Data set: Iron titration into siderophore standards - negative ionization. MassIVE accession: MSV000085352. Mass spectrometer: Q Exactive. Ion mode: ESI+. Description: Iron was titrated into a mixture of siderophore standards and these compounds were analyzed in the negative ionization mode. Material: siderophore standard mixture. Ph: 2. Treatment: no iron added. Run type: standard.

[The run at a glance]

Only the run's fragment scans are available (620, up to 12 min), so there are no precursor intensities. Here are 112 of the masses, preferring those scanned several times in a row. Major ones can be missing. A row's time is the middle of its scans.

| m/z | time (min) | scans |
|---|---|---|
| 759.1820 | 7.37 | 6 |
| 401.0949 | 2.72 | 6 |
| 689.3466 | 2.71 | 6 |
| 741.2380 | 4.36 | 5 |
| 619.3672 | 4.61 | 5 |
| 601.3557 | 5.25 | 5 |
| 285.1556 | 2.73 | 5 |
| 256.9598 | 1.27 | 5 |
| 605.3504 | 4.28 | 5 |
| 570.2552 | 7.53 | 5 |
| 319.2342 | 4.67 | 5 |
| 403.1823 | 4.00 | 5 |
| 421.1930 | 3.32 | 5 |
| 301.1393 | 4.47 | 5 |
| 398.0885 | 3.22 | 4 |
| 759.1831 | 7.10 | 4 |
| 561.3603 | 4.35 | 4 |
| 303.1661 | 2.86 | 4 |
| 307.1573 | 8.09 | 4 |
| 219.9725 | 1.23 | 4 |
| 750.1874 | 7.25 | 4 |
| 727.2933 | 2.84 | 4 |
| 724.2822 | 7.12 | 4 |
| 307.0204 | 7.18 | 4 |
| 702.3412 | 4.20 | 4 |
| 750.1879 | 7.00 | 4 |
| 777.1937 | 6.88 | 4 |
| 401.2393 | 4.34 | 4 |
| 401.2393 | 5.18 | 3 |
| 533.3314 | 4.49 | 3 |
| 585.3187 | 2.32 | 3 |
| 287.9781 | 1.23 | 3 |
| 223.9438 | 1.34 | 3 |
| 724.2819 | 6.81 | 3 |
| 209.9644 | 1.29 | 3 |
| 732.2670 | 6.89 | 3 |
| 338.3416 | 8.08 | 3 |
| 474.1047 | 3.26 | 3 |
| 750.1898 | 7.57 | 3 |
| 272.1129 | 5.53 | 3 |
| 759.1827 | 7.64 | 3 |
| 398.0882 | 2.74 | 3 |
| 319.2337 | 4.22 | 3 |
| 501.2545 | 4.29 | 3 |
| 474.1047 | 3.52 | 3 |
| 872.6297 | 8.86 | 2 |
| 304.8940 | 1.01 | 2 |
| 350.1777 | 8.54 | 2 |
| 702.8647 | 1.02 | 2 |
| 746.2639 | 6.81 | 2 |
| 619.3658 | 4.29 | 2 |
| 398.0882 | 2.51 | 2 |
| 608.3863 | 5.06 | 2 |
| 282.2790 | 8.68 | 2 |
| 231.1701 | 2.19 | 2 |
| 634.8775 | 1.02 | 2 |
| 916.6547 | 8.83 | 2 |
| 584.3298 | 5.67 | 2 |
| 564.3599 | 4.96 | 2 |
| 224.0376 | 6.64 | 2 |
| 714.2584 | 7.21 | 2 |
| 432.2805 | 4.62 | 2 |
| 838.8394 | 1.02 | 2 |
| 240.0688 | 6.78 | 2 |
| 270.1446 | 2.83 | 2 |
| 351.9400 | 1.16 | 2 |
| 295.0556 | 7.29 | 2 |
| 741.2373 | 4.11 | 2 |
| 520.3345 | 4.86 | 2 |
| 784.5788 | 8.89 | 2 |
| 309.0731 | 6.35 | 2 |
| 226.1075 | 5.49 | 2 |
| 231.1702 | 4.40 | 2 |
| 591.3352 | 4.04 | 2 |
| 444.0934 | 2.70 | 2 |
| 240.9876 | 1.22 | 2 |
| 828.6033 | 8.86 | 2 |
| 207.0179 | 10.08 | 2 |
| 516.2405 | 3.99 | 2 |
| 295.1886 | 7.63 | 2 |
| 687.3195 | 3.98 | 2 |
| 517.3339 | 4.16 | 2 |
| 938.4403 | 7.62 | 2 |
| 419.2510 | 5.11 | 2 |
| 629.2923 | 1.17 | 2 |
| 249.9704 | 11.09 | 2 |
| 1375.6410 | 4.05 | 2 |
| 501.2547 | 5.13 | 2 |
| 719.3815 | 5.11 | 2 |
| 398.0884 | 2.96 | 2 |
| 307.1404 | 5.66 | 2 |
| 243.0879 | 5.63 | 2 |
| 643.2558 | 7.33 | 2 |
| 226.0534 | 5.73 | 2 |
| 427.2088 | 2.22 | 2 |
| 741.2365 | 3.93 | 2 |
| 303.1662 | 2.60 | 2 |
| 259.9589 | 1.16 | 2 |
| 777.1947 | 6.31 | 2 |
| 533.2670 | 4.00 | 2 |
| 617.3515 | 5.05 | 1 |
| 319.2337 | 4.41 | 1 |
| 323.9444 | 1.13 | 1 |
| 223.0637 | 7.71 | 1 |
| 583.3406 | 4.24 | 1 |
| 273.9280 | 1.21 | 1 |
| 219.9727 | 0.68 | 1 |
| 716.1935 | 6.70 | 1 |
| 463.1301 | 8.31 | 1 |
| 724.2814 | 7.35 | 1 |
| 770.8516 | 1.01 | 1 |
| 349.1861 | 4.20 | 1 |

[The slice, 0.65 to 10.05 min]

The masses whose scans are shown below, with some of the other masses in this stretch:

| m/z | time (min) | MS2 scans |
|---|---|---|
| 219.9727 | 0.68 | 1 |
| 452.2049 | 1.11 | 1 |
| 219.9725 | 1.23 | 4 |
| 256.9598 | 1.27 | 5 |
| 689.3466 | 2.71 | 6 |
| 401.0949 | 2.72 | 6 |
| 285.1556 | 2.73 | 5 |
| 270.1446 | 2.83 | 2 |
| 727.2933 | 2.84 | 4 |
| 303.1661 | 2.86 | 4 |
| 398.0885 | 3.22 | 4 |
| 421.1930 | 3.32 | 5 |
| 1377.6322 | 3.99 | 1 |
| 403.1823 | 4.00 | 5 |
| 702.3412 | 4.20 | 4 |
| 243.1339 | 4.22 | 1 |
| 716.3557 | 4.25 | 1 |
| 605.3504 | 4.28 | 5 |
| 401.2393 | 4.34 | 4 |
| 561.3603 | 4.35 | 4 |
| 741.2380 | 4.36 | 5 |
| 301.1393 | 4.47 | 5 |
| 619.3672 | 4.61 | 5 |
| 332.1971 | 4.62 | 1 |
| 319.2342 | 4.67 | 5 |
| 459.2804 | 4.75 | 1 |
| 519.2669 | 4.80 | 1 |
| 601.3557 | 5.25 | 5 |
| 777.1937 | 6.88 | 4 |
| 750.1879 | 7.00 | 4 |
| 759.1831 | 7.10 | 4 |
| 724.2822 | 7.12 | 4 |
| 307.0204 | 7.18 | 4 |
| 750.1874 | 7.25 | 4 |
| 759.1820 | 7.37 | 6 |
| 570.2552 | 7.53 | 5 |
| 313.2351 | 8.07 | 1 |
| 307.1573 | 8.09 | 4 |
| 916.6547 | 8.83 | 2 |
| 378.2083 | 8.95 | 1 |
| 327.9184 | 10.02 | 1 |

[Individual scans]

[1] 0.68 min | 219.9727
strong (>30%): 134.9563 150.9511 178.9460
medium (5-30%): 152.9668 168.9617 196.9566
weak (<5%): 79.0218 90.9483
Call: Likely inorganic or metal-containing ion. (p = 0.80)

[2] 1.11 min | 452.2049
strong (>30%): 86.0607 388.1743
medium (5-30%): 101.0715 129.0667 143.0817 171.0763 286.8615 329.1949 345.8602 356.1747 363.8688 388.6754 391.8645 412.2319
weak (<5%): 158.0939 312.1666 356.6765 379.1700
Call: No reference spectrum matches. No formula scored well. By mass alone: 171.0763 C7H11N2O3+, 143.0817 C6H11N2O2+, 101.0715 C4H9N2O+, 86.0607 C4H8NO+.

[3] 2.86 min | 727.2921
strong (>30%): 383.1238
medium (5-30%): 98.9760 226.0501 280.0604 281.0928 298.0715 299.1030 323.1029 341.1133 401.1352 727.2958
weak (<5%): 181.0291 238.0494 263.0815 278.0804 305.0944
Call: Formula only (level 4): ion C25H53N4O16P2+; adduct uncertain.

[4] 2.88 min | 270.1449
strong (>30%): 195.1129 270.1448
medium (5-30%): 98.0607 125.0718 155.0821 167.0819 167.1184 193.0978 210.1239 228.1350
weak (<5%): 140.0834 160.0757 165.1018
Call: Level 4: C12H20N3O4+.
Peak assignments: 98.0607 C5H8NO+ (C7H12N2O3 lost) | 125.0718 C6H9N2O+ (C6H11NO3 lost) | 155.0821 C7H11N2O2+ (C5H9NO2 lost) | 160.0757 C10H10NO+ | 165.1018 C9H13N2O+ (C3H7NO3 lost) | 167.0819 C8H11N2O2+ (C4H9NO2 lost) | 167.1184 C9H15N2O+ (C3H5NO3 lost) | 193.0978 C10H13N2O2+ (C2H7NO2 lost) | 195.1129 C10H15N2O2+ (C2H5NO2 lost) | 210.1239 C10H16N3O2+ (C2H4O2 lost) | 228.1350 C10H18N3O3+ (C2H2O lost) | 270.1448 precursor

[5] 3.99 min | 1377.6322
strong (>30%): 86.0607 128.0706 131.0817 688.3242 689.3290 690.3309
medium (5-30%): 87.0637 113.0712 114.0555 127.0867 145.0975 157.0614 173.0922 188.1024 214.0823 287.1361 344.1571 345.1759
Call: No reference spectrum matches. No formula scored well. By mass alone: 173.0922 C7H13N2O3+, 145.0975 C6H13N2O2+, 131.0817 C5H11N2O2+, 114.0555 C5H8NO2+, 113.0712 C5H9N2O+, 86.0607 C4H8NO+.

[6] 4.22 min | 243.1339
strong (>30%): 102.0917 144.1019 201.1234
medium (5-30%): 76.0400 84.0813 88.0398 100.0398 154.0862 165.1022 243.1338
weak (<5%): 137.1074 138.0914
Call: Composition C11H19N2O4+; not identified further. (p = 1.00).
Peak assignments: 76.0400 C2H6NO2+ (C9H13NO2 lost) | 84.0813 C5H10N+ (C6H9NO4 lost) | 88.0398 C3H6NO2+ (C8H13NO2 lost) | 100.0398 C4H6NO2+ (C7H13NO2 lost) | 102.0917 C5H12NO+ (C6H7NO3 lost) | 138.0914 C8H12NO+ (C3H7NO3 lost) | 144.1019 C7H14NO2+ (C4H5NO2 lost) | 154.0862 C8H12NO2+ (C3H7NO2 lost) | 165.1022 C9H13N2O+ (C2H6O3 lost) | 201.1234 C9H17N2O3+ (C2H2O lost) | 243.1338 precursor

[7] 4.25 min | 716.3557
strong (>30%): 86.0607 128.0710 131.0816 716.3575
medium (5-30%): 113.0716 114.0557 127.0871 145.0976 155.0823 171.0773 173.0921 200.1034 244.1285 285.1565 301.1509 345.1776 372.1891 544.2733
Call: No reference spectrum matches. Formula candidates: C28H54N5O16+, score 0.12. By mass alone: 173.0921 C7H13N2O3+, 145.0976 C6H13N2O2+, 131.0816 C5H11N2O2+, 128.0710 C6H10NO2+, 127.0871 C6H11N2O+, 114.0557 C5H8NO2+, 113.0716 C5H9N2O+, 86.0607 C4H8NO+.

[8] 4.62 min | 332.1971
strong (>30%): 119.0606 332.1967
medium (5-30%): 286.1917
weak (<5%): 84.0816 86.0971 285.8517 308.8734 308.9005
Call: Composition C18H26N3O3+; not identified further. (p = 0.99).
Peak assignments: 84.0816 C5H10N+ | 86.0971 C5H12N+ | 119.0606 C7H7N2+ | 286.1917 C17H24N3O+ (CH2O2 lost) | 332.1967 precursor

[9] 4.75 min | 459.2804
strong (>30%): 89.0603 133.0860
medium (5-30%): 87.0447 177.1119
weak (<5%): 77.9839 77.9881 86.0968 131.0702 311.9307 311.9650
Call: [M+H]+ of C20H42O11, probably decaethylene glycol, OCCOCCOCCOCCOCCOCCOCCOCCOCCOCCO. (p = 0.90). Class: Organooxygen compounds.
Possible structures for C20H42O11 [M+H]+ (probability): decaethylene glycol, OCCOCCOCCOCCOCCOCCOCCOCCOCCOCCO 0.90 | none of these 0.10
Peak assignments: 87.0447 C4H7O2+ | 89.0603 C4H9O2+ from *CCOCCO | 133.0860 C6H13O3+ from *CCOCCOCCO | 177.1119 C8H17O4+ from *CCOCCOCCOCCO

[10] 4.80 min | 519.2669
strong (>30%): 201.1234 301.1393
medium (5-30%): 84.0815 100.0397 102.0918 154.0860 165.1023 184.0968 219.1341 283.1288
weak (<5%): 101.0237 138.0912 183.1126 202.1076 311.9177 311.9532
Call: Likely formula C22H38N4O10 ([M+H]+, ion C22H39N4O10+). (p = 0.96). Class: Fatty Acyls.
Possible structures for C22H38N4O10 [M+H]+ (probability): O=C(O)CCC(=O)NCCCCCN(O)C(=O)CCC(=O)NCCCCCN(O)C(=O)CCC(=O)O (in silico) 0.22 | none of these 0.78
Peak assignments: 84.0815 C5H10N+ | 100.0397 C4H6NO2+ | 102.0918 C5H12NO+ | 154.0860 C8H12NO2+ | 165.1023 C9H13N2O+ | 183.1126 C9H15N2O2+ | 184.0968 C9H14NO3+ | 201.1234 C9H17N2O3+ | 219.1341 C9H19N2O4+ | 283.1288 C13H19N2O5+ | 301.1393 C13H21N2O6+

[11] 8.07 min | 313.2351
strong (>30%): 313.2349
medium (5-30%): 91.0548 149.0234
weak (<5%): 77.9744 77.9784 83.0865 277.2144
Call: Likely formula C16H34O4 ([M+Na]+, ion C16H34NaO4+). (p = 0.80). Class: Organooxygen compounds. This ion alone may not settle the call.
Peak assignments: 91.0548 C7H7+ | 313.2349 precursor

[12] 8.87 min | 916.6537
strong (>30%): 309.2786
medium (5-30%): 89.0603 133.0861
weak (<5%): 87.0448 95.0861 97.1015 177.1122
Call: [M+NH4]+ of C46H90O16; probably CCCCCCCCC=CCCCCCCCC(=O)OCCOCCOCCOCCOCCOCCOCCOCCOCCOCCOCCOCCOCCOCCO or a near isomer. (p = 0.75).
Peak assignments: 87.0448 C4H7O2+ | 89.0603 C4H9O2+ | 133.0861 C6H13O3+ | 309.2786 C20H37O2+

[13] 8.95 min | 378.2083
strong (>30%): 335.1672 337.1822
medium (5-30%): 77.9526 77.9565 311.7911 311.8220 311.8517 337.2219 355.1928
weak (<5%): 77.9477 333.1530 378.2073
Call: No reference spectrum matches. Formula candidates: C21H32NO3S+, score 0.14.

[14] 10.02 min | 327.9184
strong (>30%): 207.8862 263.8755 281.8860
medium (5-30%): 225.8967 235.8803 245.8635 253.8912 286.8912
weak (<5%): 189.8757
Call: Likely inorganic or metal-containing ion. (p = 0.80)

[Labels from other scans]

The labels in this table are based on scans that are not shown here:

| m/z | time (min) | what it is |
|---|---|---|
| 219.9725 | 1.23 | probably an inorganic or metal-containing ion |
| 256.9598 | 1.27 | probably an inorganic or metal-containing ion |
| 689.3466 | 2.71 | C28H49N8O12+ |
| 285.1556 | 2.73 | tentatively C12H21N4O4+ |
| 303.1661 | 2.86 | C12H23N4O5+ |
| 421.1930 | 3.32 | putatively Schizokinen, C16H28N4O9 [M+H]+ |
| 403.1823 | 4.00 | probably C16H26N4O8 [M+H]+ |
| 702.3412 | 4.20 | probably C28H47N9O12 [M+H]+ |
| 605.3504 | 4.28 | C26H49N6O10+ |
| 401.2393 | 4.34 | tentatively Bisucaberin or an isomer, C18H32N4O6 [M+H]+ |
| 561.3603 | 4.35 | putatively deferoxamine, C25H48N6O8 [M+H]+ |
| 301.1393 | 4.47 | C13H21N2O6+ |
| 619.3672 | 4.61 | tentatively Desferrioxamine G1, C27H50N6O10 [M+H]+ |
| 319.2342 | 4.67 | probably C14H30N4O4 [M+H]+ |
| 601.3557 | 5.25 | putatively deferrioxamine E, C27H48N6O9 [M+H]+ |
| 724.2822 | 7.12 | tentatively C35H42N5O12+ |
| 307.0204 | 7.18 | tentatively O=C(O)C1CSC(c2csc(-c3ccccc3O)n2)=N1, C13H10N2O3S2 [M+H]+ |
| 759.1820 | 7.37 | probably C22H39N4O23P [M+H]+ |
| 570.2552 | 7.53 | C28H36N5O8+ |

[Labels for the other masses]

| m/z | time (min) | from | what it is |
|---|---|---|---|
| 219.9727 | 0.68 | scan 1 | probably an inorganic or metal-containing ion |
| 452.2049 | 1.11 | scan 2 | no label |
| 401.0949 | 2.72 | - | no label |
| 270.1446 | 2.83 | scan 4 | C12H20N3O4+ |
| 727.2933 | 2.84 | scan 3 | C25H53N4O16P2+ |
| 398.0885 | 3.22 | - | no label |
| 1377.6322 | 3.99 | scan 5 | no label |
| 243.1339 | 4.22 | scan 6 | C11H19N2O4+ |
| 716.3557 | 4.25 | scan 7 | no label |
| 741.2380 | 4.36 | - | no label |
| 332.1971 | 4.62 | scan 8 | C18H26N3O3+ |
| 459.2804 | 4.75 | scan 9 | likely decaethylene glycol, C20H42O11 [M+H]+, usually a lab contaminant |
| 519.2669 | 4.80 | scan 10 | probably C22H38N4O10 [M+H]+ |
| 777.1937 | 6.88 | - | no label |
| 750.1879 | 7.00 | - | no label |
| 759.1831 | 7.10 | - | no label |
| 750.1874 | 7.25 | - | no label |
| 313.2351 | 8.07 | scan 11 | probably C16H34O4 [M+Na]+ |
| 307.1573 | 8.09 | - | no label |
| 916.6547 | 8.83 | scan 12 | likely CCCCCCCCC=CCCCCCCCC(=O)OCCOCCOCCOCCOCCOCCOCCOCCOCCOCCOCCOCCOCCOCCO or an isomer, C46H90O16 [M+NH4]+, usually a lab contaminant |
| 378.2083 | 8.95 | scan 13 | no label |
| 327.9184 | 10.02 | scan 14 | probably an inorganic or metal-containing ion |